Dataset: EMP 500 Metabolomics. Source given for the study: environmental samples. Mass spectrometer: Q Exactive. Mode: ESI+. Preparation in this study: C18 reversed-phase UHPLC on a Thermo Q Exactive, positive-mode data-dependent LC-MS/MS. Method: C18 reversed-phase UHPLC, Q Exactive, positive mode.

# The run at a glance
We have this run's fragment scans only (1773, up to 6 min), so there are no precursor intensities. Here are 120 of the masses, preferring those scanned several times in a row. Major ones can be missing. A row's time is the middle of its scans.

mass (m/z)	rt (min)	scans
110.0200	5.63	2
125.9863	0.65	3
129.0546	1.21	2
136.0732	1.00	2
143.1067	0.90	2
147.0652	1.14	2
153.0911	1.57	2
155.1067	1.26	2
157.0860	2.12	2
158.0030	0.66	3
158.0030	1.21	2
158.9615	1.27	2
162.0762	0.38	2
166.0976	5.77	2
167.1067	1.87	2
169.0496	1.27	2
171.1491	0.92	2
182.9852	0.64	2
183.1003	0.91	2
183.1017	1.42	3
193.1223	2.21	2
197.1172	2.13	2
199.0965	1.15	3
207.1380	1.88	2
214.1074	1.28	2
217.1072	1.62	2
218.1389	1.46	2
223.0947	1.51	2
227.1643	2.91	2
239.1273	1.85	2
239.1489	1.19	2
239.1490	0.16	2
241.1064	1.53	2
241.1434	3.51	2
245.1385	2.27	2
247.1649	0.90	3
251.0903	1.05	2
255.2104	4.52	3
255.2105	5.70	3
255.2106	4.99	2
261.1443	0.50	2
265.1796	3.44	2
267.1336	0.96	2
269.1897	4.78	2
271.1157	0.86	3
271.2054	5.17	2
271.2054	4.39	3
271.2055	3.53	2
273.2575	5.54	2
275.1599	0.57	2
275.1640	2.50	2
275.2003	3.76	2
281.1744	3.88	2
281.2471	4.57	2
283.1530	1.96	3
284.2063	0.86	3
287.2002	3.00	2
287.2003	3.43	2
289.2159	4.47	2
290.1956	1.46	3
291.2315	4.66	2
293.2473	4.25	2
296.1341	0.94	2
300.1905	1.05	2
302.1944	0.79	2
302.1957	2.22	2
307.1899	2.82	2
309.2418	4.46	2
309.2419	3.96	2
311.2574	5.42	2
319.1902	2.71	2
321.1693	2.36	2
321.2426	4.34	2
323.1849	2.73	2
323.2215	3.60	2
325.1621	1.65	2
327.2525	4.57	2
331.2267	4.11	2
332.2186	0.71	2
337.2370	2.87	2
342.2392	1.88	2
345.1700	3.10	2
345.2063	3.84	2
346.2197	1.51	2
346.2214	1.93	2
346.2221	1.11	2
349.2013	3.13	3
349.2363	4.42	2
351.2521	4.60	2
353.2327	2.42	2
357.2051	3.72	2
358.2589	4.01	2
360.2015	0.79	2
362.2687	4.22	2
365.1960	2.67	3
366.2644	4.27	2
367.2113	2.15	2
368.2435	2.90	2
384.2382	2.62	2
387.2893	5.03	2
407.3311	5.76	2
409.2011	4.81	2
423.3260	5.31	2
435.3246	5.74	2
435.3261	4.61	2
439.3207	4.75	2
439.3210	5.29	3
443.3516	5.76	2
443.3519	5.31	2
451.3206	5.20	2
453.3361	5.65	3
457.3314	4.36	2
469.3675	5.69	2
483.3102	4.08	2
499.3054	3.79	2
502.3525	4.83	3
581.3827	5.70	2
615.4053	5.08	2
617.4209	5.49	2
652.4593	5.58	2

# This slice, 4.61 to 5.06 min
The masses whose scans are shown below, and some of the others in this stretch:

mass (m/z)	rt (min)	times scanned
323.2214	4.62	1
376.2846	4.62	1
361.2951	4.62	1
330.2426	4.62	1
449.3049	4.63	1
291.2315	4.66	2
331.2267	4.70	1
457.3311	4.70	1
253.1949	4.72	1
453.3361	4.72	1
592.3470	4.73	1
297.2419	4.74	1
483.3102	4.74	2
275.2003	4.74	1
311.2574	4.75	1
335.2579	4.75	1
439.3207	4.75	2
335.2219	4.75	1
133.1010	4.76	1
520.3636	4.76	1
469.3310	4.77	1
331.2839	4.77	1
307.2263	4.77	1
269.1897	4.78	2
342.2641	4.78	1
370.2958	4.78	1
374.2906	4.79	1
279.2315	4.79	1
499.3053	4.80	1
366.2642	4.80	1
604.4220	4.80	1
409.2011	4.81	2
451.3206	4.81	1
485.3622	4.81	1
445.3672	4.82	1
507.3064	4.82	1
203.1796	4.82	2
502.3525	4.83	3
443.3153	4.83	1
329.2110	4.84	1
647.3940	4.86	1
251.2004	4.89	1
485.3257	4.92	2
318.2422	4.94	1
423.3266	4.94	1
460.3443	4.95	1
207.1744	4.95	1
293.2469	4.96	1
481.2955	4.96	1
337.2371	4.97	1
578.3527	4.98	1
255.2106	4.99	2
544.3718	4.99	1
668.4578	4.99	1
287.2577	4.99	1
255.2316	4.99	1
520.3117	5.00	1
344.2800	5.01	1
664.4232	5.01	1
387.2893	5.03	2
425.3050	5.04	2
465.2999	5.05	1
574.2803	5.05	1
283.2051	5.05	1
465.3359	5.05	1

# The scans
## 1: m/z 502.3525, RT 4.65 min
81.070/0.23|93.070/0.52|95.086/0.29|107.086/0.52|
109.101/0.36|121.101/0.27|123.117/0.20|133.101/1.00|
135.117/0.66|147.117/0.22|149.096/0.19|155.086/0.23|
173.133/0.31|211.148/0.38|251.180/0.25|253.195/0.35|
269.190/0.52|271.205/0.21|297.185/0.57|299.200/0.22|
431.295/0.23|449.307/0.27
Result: The ion is C30H48NO5+.
Fragment ions: m/z 449.307 C30H41O3+ (2 H2O + NH3 lost); m/z 431.295 C30H39O2+; m/z 299.200 C20H27O2+; m/z 297.185 C20H25O2+; m/z 271.205 C19H27O+; m/z 269.190 C19H25O+; m/z 253.195 C19H25+; m/z 251.180 C19H23+; m/z 211.148 C16H19+; m/z 155.086 C12H11+; m/z 109.101 C8H13+; m/z 107.086 C8H11+; m/z 95.086 C7H11+; m/z 93.070 C7H9+; m/z 81.070 C6H9+

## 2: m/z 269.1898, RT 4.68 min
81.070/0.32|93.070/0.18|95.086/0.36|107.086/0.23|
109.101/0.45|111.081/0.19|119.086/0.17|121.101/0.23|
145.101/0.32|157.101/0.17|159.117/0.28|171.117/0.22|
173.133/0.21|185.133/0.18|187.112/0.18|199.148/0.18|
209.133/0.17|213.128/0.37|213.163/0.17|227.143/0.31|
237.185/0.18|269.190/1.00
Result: The ion is C19H25O+.
Fragment ions: m/z 269.190 C19H25O+ precursor; m/z 227.143 C16H19O+ (C3H6 lost); m/z 213.163 C16H21+ (C3H4O lost); m/z 213.128 C15H17O+ (C4H8 lost); m/z 209.133 C16H17+ (C3H8O lost); m/z 199.148 C15H19+ (C4H6O lost); m/z 187.112 C13H15O+ (C6H10 lost); m/z 185.133 C14H17+ (C5H8O lost); m/z 171.117 C13H15+ (C6H10O lost); m/z 157.101 C12H13+; m/z 119.086 C9H11+; m/z 111.081 C7H11O+; m/z 109.101 C8H13+; m/z 107.086 C8H11+; m/z 95.086 C7H11+; m/z 93.070 C7H9+; m/z 81.070 C6H9+

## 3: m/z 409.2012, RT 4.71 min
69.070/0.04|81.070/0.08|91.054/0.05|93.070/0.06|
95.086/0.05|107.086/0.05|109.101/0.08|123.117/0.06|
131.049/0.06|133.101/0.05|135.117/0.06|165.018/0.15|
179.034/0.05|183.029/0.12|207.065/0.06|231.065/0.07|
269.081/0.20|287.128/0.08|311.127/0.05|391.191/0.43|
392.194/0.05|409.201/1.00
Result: The ion is C25H29O5+.
Fragment ions: m/z 409.201 C25H29O5+ precursor; m/z 391.191 C25H27O4+ (H2O lost); m/z 311.127 C19H19O4+ (C6H10O lost); m/z 287.128 C17H19O4+; m/z 269.081 C16H13O4+; m/z 231.065 C13H11O4+; m/z 207.065 C11H11O4+; m/z 183.029 C8H7O5+; m/z 179.034 C9H7O4+; m/z 165.018 C8H5O4+; m/z 131.049 C9H7O+; m/z 109.101 C8H13+; m/z 107.086 C8H11+; m/z 95.086 C7H11+; m/z 93.070 C7H9+; m/z 91.054 C7H7+; m/z 81.070 C6H9+; m/z 69.070 C5H9+

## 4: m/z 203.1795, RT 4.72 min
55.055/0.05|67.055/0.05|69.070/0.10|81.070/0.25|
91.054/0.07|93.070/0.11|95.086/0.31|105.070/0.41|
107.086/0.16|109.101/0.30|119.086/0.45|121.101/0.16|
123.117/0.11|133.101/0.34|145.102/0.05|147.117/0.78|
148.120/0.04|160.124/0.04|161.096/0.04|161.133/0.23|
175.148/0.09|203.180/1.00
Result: The ion is C15H23+.
Fragment ions: m/z 203.180 C15H23+ precursor; m/z 175.148 C13H19+ (C2H4 lost); m/z 161.133 C12H17+ (C3H6 lost); m/z 119.086 C9H11+ (C6H12 lost); m/z 109.101 C8H13+ (C7H10 lost); m/z 107.086 C8H11+ (C7H12 lost); m/z 105.070 C8H9+ (C7H14 lost); m/z 95.086 C7H11+; m/z 93.070 C7H9+; m/z 91.054 C7H7+; m/z 81.070 C6H9+; m/z 69.070 C5H9+; m/z 67.055 C5H7+; m/z 55.055 C4H7+

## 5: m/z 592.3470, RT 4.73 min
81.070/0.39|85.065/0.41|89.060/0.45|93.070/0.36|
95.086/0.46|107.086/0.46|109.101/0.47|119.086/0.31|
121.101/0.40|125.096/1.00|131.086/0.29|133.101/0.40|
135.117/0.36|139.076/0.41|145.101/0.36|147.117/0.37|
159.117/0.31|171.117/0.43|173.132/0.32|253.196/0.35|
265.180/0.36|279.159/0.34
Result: Best ion formula, uncertain: C32H50NO9+.
Fragment ions: m/z 279.159 C16H23O4+; m/z 265.180 C16H25O3+; m/z 253.196 C19H25+; m/z 171.117 C13H15+; m/z 139.076 C8H11O2+; m/z 125.096 C8H13O+; m/z 119.086 C9H11+; m/z 109.101 C8H13+; m/z 107.086 C8H11+; m/z 95.086 C7H11+; m/z 93.070 C7H9+; m/z 85.065 C5H9O+; m/z 81.070 C6H9+

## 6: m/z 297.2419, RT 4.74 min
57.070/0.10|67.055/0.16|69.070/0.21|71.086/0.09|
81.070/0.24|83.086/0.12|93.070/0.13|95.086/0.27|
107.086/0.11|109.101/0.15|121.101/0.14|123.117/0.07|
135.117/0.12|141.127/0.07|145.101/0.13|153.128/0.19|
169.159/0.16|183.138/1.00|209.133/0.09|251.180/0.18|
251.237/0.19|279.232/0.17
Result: The ion is C18H33O3+.
Fragment ions: m/z 279.232 C18H31O2+ (H2O lost); m/z 251.237 C17H31O+ (CH2O2 lost); m/z 183.138 C11H19O2+; m/z 169.159 C11H21O+; m/z 153.128 C10H17O+; m/z 141.127 C9H17O+; m/z 109.101 C8H13+; m/z 107.086 C8H11+; m/z 95.086 C7H11+; m/z 93.070 C7H9+; m/z 83.086 C6H11+; m/z 81.070 C6H9+; m/z 71.086 C5H11+; m/z 69.070 C5H9+; m/z 67.055 C5H7+; m/z 57.070 C4H9+

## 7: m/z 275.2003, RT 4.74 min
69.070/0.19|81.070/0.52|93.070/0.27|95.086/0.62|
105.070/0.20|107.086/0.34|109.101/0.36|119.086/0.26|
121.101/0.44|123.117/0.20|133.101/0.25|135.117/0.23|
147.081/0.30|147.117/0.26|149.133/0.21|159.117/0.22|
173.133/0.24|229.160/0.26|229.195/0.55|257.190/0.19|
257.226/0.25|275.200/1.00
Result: The ion is C18H27O2+.
Fragment ions: m/z 275.200 C18H27O2+ precursor; m/z 257.190 C18H25O+ (H2O lost); m/z 229.195 C17H25+ (CH2O2 lost); m/z 229.160 C16H21O+ (C2H6O lost); m/z 149.133 C11H17+; m/z 147.081 C10H11O+; m/z 119.086 C9H11+; m/z 109.101 C8H13+; m/z 107.086 C8H11+; m/z 105.070 C8H9+; m/z 95.086 C7H11+; m/z 93.070 C7H9+; m/z 81.070 C6H9+; m/z 69.070 C5H9+

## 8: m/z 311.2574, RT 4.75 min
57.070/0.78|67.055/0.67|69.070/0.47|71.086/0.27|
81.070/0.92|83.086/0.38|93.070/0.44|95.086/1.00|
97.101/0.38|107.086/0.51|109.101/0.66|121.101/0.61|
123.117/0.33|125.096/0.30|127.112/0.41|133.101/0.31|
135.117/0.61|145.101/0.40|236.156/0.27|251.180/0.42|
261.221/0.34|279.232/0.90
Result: The ion is C19H35O3+. Likely class: Fatty Acyls.
Fragment ions: m/z 279.232 C18H31O2+ (CH4O lost); m/z 261.221 C18H29O+; m/z 127.112 C8H15O+; m/z 125.096 C8H13O+; m/z 109.101 C8H13+; m/z 107.086 C8H11+; m/z 97.101 C7H13+; m/z 95.086 C7H11+; m/z 93.070 C7H9+; m/z 83.086 C6H11+; m/z 81.070 C6H9+; m/z 71.086 C5H11+; m/z 69.070 C5H9+; m/z 67.055 C5H7+; m/z 57.070 C4H9+

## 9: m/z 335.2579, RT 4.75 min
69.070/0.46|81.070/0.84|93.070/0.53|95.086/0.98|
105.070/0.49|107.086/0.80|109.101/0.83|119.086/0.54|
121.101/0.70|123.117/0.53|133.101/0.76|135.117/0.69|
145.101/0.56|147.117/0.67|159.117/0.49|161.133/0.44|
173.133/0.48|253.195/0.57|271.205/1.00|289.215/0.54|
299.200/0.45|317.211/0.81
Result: The ion is C21H35O3+.
Fragment ions: m/z 289.215 C19H29O2+ (C2H6O lost); m/z 271.205 C19H27O+; m/z 253.195 C19H25+; m/z 161.133 C12H17+; m/z 119.086 C9H11+; m/z 109.101 C8H13+; m/z 107.086 C8H11+; m/z 105.070 C8H9+; m/z 95.086 C7H11+; m/z 93.070 C7H9+; m/z 81.070 C6H9+; m/z 69.070 C5H9+
Chance of each structure for C21H34O3 [M+H]+: CCOC12CCC3C(CCC4C(C)(C)CCCC43C)(C1)OC(=O)C2 (0.06); COC1OCC2(C)CCCC13C2CCC12CC(CCC13)C(C)(O)C2 (0.05); something else (0.89)

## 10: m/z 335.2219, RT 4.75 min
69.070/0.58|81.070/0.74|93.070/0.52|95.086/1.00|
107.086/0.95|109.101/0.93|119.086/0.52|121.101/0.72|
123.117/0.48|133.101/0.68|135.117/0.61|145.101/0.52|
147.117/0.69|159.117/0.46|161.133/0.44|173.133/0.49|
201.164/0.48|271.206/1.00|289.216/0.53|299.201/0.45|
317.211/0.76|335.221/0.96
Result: Ion C20H31O4+, likely [M+H]+ of C20H30O4; structure open.
Fragment ions: m/z 335.221 C20H31O4+ precursor; m/z 317.211 C20H29O3+ (H2O lost); m/z 299.201 C20H27O2+ (2 H2O lost); m/z 289.216 C19H29O2+ (CH2O2 lost); m/z 271.206 C19H27O+ (CH2O2 + H2O lost); m/z 201.164 C15H21+; m/z 161.133 C12H17+; m/z 119.086 C9H11+; m/z 109.101 C8H13+; m/z 107.086 C8H11+; m/z 95.086 C7H11+; m/z 93.070 C7H9+; m/z 81.070 C6H9+; m/z 69.070 C5H9+
Chance of each structure for C20H30O4 [M+H]+: CC1(C(=O)O)CCCC2(C)C3CCC4CC3(CCC12)CC4C(=O)O (0.08); C=CC1(C)CC(O)C2(CCC3C(C)(C(=O)O)CCCC3(C)C2=O)C1 (0.06); Agathic acid, C=C1CCC2C(C)(C(=O)O)CCCC2(C)C1CCC(C)=CC(=O)O (0.04); CC1(O)C(=O)C23CCC4C(C)(C(=O)O)CCCC4(C)C2CCC1C3 (0.04); something else (0.78)

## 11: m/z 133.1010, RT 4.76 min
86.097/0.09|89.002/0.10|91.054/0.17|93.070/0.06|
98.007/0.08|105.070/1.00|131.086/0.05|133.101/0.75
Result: The ion is C10H13+.
Fragment ions: m/z 105.070 C8H9+ (C2H4 lost); m/z 93.070 C7H9+ (C3H4 lost); m/z 91.054 C7H7+ (C3H6 lost)

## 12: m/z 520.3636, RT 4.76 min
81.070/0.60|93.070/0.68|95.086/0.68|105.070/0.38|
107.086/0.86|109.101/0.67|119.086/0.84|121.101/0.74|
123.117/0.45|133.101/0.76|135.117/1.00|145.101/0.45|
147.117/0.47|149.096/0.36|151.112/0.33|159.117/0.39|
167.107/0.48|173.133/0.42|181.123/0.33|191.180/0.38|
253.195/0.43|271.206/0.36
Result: Ion C30H50NO6+, likely [M+NH4]+ of C30H46O6; structure open.
Fragment ions: m/z 271.206 C19H27O+; m/z 253.195 C19H25+; m/z 191.180 C14H23+; m/z 181.123 C11H17O2+; m/z 167.107 C10H15O2+; m/z 151.112 C10H15O+; m/z 119.086 C9H11+; m/z 109.101 C8H13+; m/z 107.086 C8H11+; m/z 105.070 C8H9+; m/z 95.086 C7H11+; m/z 93.070 C7H9+; m/z 81.070 C6H9+

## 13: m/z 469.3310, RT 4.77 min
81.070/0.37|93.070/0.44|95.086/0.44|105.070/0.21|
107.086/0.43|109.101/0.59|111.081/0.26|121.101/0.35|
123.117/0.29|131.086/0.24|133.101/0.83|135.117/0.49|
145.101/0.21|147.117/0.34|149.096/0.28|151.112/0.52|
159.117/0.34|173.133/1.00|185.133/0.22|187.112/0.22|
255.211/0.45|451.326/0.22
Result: The ion is C30H45O4+.
Fragment ions: m/z 255.211 C19H27+; m/z 187.112 C13H15O+; m/z 185.133 C14H17+; m/z 151.112 C10H15O+; m/z 111.081 C7H11O+; m/z 109.101 C8H13+; m/z 107.086 C8H11+; m/z 105.070 C8H9+; m/z 95.086 C7H11+; m/z 93.070 C7H9+; m/z 81.070 C6H9+

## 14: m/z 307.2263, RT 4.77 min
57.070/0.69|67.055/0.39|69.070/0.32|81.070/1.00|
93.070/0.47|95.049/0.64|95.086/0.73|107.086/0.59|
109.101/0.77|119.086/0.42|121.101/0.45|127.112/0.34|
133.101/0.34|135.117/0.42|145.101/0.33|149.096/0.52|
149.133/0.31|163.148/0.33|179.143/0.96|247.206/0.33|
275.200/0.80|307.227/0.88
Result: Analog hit: FA 18:4 | [M+H]+ | delta +30.0106 | +CH2O. That gives C19H30O3 ([M+H]+). The scaffold is a hypothesis.
Fragment ions: m/z 307.227 C19H31O3+ precursor; m/z 179.143 C12H19O+; m/z 163.148 C12H19+; m/z 149.133 C11H17+; m/z 127.112 C8H15O+; m/z 119.086 C9H11+; m/z 109.101 C8H13+; m/z 107.086 C8H11+; m/z 95.086 C7H11+; m/z 95.049 C6H7O+; m/z 93.070 C7H9+; m/z 81.070 C6H9+; m/z 69.070 C5H9+; m/z 67.055 C5H7+; m/z 57.070 C4H9+

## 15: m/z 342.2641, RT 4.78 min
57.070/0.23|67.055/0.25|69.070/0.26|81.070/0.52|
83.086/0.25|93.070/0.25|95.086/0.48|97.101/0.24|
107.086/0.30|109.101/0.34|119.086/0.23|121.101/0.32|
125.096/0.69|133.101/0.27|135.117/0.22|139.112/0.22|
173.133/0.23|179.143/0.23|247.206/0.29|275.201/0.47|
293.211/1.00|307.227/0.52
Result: The ion is C19H36NO4+.
Fragment ions: m/z 307.227 C19H31O3+ (H2O + NH3 lost); m/z 293.211 C18H29O3+; m/z 275.201 C18H27O2+; m/z 247.206 C17H27O+; m/z 179.143 C12H19O+; m/z 139.112 C9H15O+; m/z 125.096 C8H13O+; m/z 119.086 C9H11+; m/z 109.101 C8H13+; m/z 107.086 C8H11+; m/z 97.101 C7H13+; m/z 95.086 C7H11+; m/z 93.070 C7H9+; m/z 83.086 C6H11+; m/z 81.070 C6H9+; m/z 69.070 C5H9+; m/z 67.055 C5H7+; m/z 57.070 C4H9+

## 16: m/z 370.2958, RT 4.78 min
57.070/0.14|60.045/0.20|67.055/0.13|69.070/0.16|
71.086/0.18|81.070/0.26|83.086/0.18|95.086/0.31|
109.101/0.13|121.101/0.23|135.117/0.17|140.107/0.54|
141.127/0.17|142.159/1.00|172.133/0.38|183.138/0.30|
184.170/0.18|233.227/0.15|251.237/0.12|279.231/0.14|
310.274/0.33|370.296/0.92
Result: Level 3: related to the [M+CH3CN+H]+ ion of 8-hydroxy-8-(3-octyloxiran-2-yl)octanoic acid, CCCCCCCCC1OC1C(O)CCCCCCC(=O)O, with +CH2 (+14.0157 Da). That gives C19H36O4 ([M+CH3CN+H]+). Likely change: one more CH2 (methylated form or homolog).
Fragment ions: m/z 370.296 C21H40NO4+ precursor; m/z 310.274 C19H36NO2+ (C2H4O2 lost); m/z 279.231 C18H31O2+ (C3H9NO2 lost); m/z 251.237 C17H31O+; m/z 233.227 C17H29+; m/z 184.170 C11H22NO+; m/z 183.138 C11H19O2+; m/z 172.133 C9H18NO2+; m/z 142.159 C9H20N+; m/z 141.127 C9H17O+; m/z 140.107 C8H14NO+; m/z 109.101 C8H13+; m/z 95.086 C7H11+; m/z 83.086 C6H11+; m/z 81.070 C6H9+; m/z 71.086 C5H11+; m/z 69.070 C5H9+; m/z 67.055 C5H7+; m/z 60.045 C2H6NO+; m/z 57.070 C4H9+

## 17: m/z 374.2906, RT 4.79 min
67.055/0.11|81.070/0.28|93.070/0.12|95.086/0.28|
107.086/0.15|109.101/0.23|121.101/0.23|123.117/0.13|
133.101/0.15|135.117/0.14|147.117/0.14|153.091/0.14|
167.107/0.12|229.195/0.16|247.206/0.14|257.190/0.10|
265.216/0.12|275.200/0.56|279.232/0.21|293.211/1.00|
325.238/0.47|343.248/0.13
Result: Ion C20H40NO5+, likely [M+NH4]+ of C20H36O5; structure open.
Fragment ions: m/z 343.248 C19H35O5+ (CH5N lost); m/z 325.238 C19H33O4+; m/z 293.211 C18H29O3+; m/z 279.232 C18H31O2+; m/z 275.200 C18H27O2+; m/z 265.216 C17H29O2+; m/z 257.190 C18H25O+; m/z 247.206 C17H27O+; m/z 229.195 C17H25+; m/z 167.107 C10H15O2+; m/z 153.091 C9H13O2+; m/z 109.101 C8H13+; m/z 107.086 C8H11+; m/z 95.086 C7H11+; m/z 93.070 C7H9+; m/z 81.070 C6H9+; m/z 67.055 C5H7+

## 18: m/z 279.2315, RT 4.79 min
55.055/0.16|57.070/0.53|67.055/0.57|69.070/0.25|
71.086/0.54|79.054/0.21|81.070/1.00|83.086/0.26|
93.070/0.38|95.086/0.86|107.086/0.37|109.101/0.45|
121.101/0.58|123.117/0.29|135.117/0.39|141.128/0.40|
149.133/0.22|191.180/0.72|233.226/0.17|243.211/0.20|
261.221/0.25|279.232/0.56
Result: The ion is C18H31O2+.
Fragment ions: m/z 279.232 C18H31O2+ precursor; m/z 261.221 C18H29O+ (H2O lost); m/z 243.211 C18H27+ (2 H2O lost); m/z 233.226 C17H29+ (CH2O2 lost); m/z 191.180 C14H23+ (C4H8O2 lost); m/z 149.133 C11H17+; m/z 141.128 C9H17O+; m/z 109.101 C8H13+; m/z 107.086 C8H11+; m/z 95.086 C7H11+; m/z 93.070 C7H9+; m/z 83.086 C6H11+; m/z 81.070 C6H9+; m/z 79.054 C6H7+; m/z 71.086 C5H11+; m/z 69.070 C5H9+; m/z 67.055 C5H7+; m/z 57.070 C4H9+; m/z 55.055 C4H7+

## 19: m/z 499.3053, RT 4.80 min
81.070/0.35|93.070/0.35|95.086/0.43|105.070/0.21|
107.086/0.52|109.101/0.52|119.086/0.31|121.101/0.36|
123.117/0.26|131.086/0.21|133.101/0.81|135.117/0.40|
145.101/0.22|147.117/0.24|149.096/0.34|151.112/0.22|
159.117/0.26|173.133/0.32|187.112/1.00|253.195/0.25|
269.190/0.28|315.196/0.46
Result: The ion is C30H43O6+. Likely class: Prenol lipids.
Fragment ions: m/z 315.196 C20H27O3+; m/z 269.190 C19H25O+; m/z 253.195 C19H25+; m/z 187.112 C13H15O+; m/z 151.112 C10H15O+; m/z 119.086 C9H11+; m/z 109.101 C8H13+; m/z 107.086 C8H11+; m/z 105.070 C8H9+; m/z 95.086 C7H11+; m/z 93.070 C7H9+; m/z 81.070 C6H9+

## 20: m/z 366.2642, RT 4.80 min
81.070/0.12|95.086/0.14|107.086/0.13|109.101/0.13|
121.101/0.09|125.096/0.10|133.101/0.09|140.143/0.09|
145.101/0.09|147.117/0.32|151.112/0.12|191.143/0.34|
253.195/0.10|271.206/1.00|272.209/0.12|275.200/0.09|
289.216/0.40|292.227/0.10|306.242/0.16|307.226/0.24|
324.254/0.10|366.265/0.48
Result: The ion is C21H36NO4+.
Fragment ions: m/z 366.265 C21H36NO4+ precursor; m/z 324.254 C19H34NO3+ (C2H2O lost); m/z 307.226 C19H31O3+ (C2H5NO lost); m/z 306.242 C19H32NO2+ (C2H4O2 lost); m/z 292.227 C18H30NO2+ (C3H6O2 lost); m/z 289.216 C19H29O2+ (C2H7NO2 lost); m/z 275.200 C18H27O2+ (C3H9NO2 lost); m/z 271.206 C19H27O+; m/z 253.195 C19H25+; m/z 191.143 C13H19O+; m/z 151.112 C10H15O+; m/z 125.096 C8H13O+; m/z 109.101 C8H13+; m/z 107.086 C8H11+; m/z 95.086 C7H11+; m/z 81.070 C6H9+

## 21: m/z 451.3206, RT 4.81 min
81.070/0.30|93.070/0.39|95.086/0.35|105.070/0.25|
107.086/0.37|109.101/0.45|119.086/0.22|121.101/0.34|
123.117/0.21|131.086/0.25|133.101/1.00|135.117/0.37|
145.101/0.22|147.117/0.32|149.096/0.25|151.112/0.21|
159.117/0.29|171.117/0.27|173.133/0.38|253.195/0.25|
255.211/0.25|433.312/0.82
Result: Level 3: related to the [M+H]+ ion of Betulonic acid, C=C(C)C1CCC2(C(=O)O)CCC3(C)C(CCC4C5(C)CCC(=O)C(C)(C)C5CCC43C)C12, with -H4 (-4.0313 Da). That gives C30H42O3 ([M+H]+). The scaffold is a hypothesis.
Fragment ions: m/z 433.312 C30H41O2+ (H2O lost); m/z 253.195 C19H25+; m/z 171.117 C13H15+; m/z 119.086 C9H11+; m/z 109.101 C8H13+; m/z 107.086 C8H11+; m/z 105.070 C8H9+; m/z 95.086 C7H11+; m/z 93.070 C7H9+; m/z 81.070 C6H9+

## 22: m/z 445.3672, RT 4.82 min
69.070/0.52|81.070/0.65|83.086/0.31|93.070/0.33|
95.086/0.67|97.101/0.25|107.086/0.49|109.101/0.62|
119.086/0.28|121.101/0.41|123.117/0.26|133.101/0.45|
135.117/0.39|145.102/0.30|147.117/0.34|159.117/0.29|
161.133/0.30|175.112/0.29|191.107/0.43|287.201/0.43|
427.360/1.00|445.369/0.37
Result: Ion C29H49O3+, likely [M+H]+ of C29H48O3; structure open.
Fragment ions: m/z 445.369 C29H49O3+ precursor; m/z 287.201 C19H27O2+; m/z 191.107 C12H15O2+; m/z 175.112 C12H15O+; m/z 161.133 C12H17+; m/z 119.086 C9H11+; m/z 109.101 C8H13+; m/z 107.086 C8H11+; m/z 97.101 C7H13+; m/z 95.086 C7H11+; m/z 93.070 C7H9+; m/z 83.086 C6H11+; m/z 81.070 C6H9+; m/z 69.070 C5H9+

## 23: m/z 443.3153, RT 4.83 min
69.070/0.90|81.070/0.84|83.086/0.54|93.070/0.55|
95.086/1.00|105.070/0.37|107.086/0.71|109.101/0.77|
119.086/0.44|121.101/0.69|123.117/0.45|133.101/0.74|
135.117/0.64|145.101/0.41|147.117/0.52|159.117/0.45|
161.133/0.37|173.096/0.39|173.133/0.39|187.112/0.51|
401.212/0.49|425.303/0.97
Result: The ion is C28H43O4+.
Fragment ions: m/z 187.112 C13H15O+; m/z 173.096 C12H13O+; m/z 161.133 C12H17+; m/z 119.086 C9H11+; m/z 109.101 C8H13+; m/z 107.086 C8H11+; m/z 105.070 C8H9+; m/z 95.086 C7H11+; m/z 93.070 C7H9+; m/z 83.086 C6H11+; m/z 81.070 C6H9+; m/z 69.070 C5H9+

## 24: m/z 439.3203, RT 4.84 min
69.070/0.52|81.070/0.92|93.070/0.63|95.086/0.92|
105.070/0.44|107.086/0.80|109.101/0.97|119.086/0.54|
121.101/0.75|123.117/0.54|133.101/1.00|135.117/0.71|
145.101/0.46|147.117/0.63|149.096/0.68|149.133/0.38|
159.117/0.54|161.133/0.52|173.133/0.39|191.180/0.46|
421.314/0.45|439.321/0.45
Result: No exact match. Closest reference: enoxolone, CC1(C(=O)O)CCC2(C)CCC3(C)C(=CC(=O)C4C5(C)CCC(O)C(C)(C)C5CCC43C)C2C1 ([M+H-H2O]+ 453.3363), shifted by -14.0157 (-CH2). That gives C29H43O3+. The link is tentative.
Fragment ions: m/z 439.321 C29H43O3+ precursor; m/z 161.133 C12H17+; m/z 149.133 C11H17+; m/z 119.086 C9H11+; m/z 109.101 C8H13+; m/z 107.086 C8H11+; m/z 105.070 C8H9+; m/z 95.086 C7H11+; m/z 93.070 C7H9+; m/z 81.070 C6H9+; m/z 69.070 C5H9+

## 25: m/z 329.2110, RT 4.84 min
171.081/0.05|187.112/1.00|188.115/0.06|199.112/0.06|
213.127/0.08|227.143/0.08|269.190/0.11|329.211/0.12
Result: The ion is C21H29O3+. Likely class: Prenol lipids.
Fragment ions: m/z 329.211 C21H29O3+ precursor; m/z 269.190 C19H25O+ (C2H4O2 lost); m/z 227.143 C16H19O+; m/z 213.127 C15H17O+; m/z 199.112 C14H15O+; m/z 187.112 C13H15O+; m/z 171.081 C12H11O+

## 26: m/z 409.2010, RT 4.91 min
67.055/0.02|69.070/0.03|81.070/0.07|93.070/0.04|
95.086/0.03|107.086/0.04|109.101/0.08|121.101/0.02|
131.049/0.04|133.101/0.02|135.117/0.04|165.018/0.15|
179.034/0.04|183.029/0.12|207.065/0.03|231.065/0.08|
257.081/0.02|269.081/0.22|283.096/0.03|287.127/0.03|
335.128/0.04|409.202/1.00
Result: Ion C25H29O5+, likely [M+H]+ of C25H28O5; structure open.
Fragment ions: m/z 409.202 C25H29O5+ precursor; m/z 335.128 C21H19O4+ (C4H10O lost); m/z 287.127 C17H19O4+; m/z 283.096 C17H15O4+; m/z 269.081 C16H13O4+; m/z 257.081 C15H13O4+; m/z 231.065 C13H11O4+; m/z 207.065 C11H11O4+; m/z 183.029 C8H7O5+; m/z 179.034 C9H7O4+; m/z 165.018 C8H5O4+; m/z 131.049 C9H7O+; m/z 109.101 C8H13+; m/z 107.086 C8H11+; m/z 95.086 C7H11+; m/z 93.070 C7H9+; m/z 81.070 C6H9+; m/z 69.070 C5H9+; m/z 67.055 C5H7+

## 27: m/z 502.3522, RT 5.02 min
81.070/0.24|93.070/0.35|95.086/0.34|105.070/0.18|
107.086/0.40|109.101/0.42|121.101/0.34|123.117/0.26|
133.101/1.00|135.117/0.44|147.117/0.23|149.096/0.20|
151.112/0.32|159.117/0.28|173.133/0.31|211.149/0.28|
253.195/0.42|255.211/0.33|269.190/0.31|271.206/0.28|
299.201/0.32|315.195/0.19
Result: The ion is C30H48NO5+.
Fragment ions: m/z 315.195 C20H27O3+; m/z 299.201 C20H27O2+; m/z 271.206 C19H27O+; m/z 269.190 C19H25O+; m/z 255.211 C19H27+; m/z 253.195 C19H25+; m/z 211.149 C16H19+; m/z 151.112 C10H15O+; m/z 109.101 C8H13+; m/z 107.086 C8H11+; m/z 105.070 C8H9+; m/z 95.086 C7H11+; m/z 93.070 C7H9+; m/z 81.070 C6H9+

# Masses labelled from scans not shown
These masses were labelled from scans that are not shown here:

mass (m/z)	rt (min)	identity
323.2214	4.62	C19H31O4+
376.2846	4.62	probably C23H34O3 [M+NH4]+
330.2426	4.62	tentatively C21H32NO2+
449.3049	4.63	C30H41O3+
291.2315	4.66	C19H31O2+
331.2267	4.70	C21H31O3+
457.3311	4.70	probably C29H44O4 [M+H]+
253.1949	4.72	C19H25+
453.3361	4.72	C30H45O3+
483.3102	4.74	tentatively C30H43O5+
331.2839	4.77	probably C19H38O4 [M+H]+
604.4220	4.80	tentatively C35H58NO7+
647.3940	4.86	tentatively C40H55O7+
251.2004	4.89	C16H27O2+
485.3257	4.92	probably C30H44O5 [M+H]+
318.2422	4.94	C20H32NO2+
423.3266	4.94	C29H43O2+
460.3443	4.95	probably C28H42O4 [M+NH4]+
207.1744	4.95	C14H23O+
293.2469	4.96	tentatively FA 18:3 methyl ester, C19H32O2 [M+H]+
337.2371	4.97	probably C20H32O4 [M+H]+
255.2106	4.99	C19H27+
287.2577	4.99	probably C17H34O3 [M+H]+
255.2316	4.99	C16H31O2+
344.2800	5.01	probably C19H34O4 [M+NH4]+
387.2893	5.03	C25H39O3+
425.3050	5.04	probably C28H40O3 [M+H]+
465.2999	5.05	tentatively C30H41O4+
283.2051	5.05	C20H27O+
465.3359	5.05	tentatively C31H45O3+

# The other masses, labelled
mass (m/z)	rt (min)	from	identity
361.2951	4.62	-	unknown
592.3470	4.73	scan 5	tentatively C32H50NO9+
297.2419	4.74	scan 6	C18H33O3+
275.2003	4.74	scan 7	C18H27O2+
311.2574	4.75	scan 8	C19H35O3+
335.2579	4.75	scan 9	C21H35O3+
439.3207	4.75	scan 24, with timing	probably [M+H-H2O]+ of the molecule that gives 457.3311 (C29H44O4)
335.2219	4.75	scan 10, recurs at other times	probably C20H30O4 [M+H]+ (perhaps background, or a peak's tail)
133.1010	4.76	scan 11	C10H13+
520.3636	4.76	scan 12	probably C30H46O6 [M+NH4]+
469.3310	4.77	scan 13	C30H45O4+
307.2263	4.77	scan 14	probably C19H30O3 [M+H]+
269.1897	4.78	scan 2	C19H25O+
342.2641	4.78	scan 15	C19H36NO4+
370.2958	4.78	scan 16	probably C19H36O4 [M+CH3CN+H]+
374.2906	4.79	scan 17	probably C20H36O5 [M+NH4]+
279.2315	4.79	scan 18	C18H31O2+
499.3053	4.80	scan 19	C30H43O6+
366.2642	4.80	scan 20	C21H36NO4+
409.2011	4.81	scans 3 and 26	probably C25H28O5 [M+H]+
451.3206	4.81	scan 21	probably C30H42O3 [M+H]+
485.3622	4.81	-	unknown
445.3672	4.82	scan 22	probably C29H48O3 [M+H]+
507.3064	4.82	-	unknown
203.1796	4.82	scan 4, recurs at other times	C15H23+ (perhaps background, or a peak's tail)
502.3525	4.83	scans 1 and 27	C30H48NO5+
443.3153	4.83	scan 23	C28H43O4+
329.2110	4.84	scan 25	C21H29O3+
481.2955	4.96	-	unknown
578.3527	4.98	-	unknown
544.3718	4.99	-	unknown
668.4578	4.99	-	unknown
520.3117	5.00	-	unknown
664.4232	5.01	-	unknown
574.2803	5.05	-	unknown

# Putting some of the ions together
- At 4.70 min, 2 masses probably come from one molecule, C29H44O4: 457.3311 [M+H]+ and 439.3207 [M+H-H2O]+.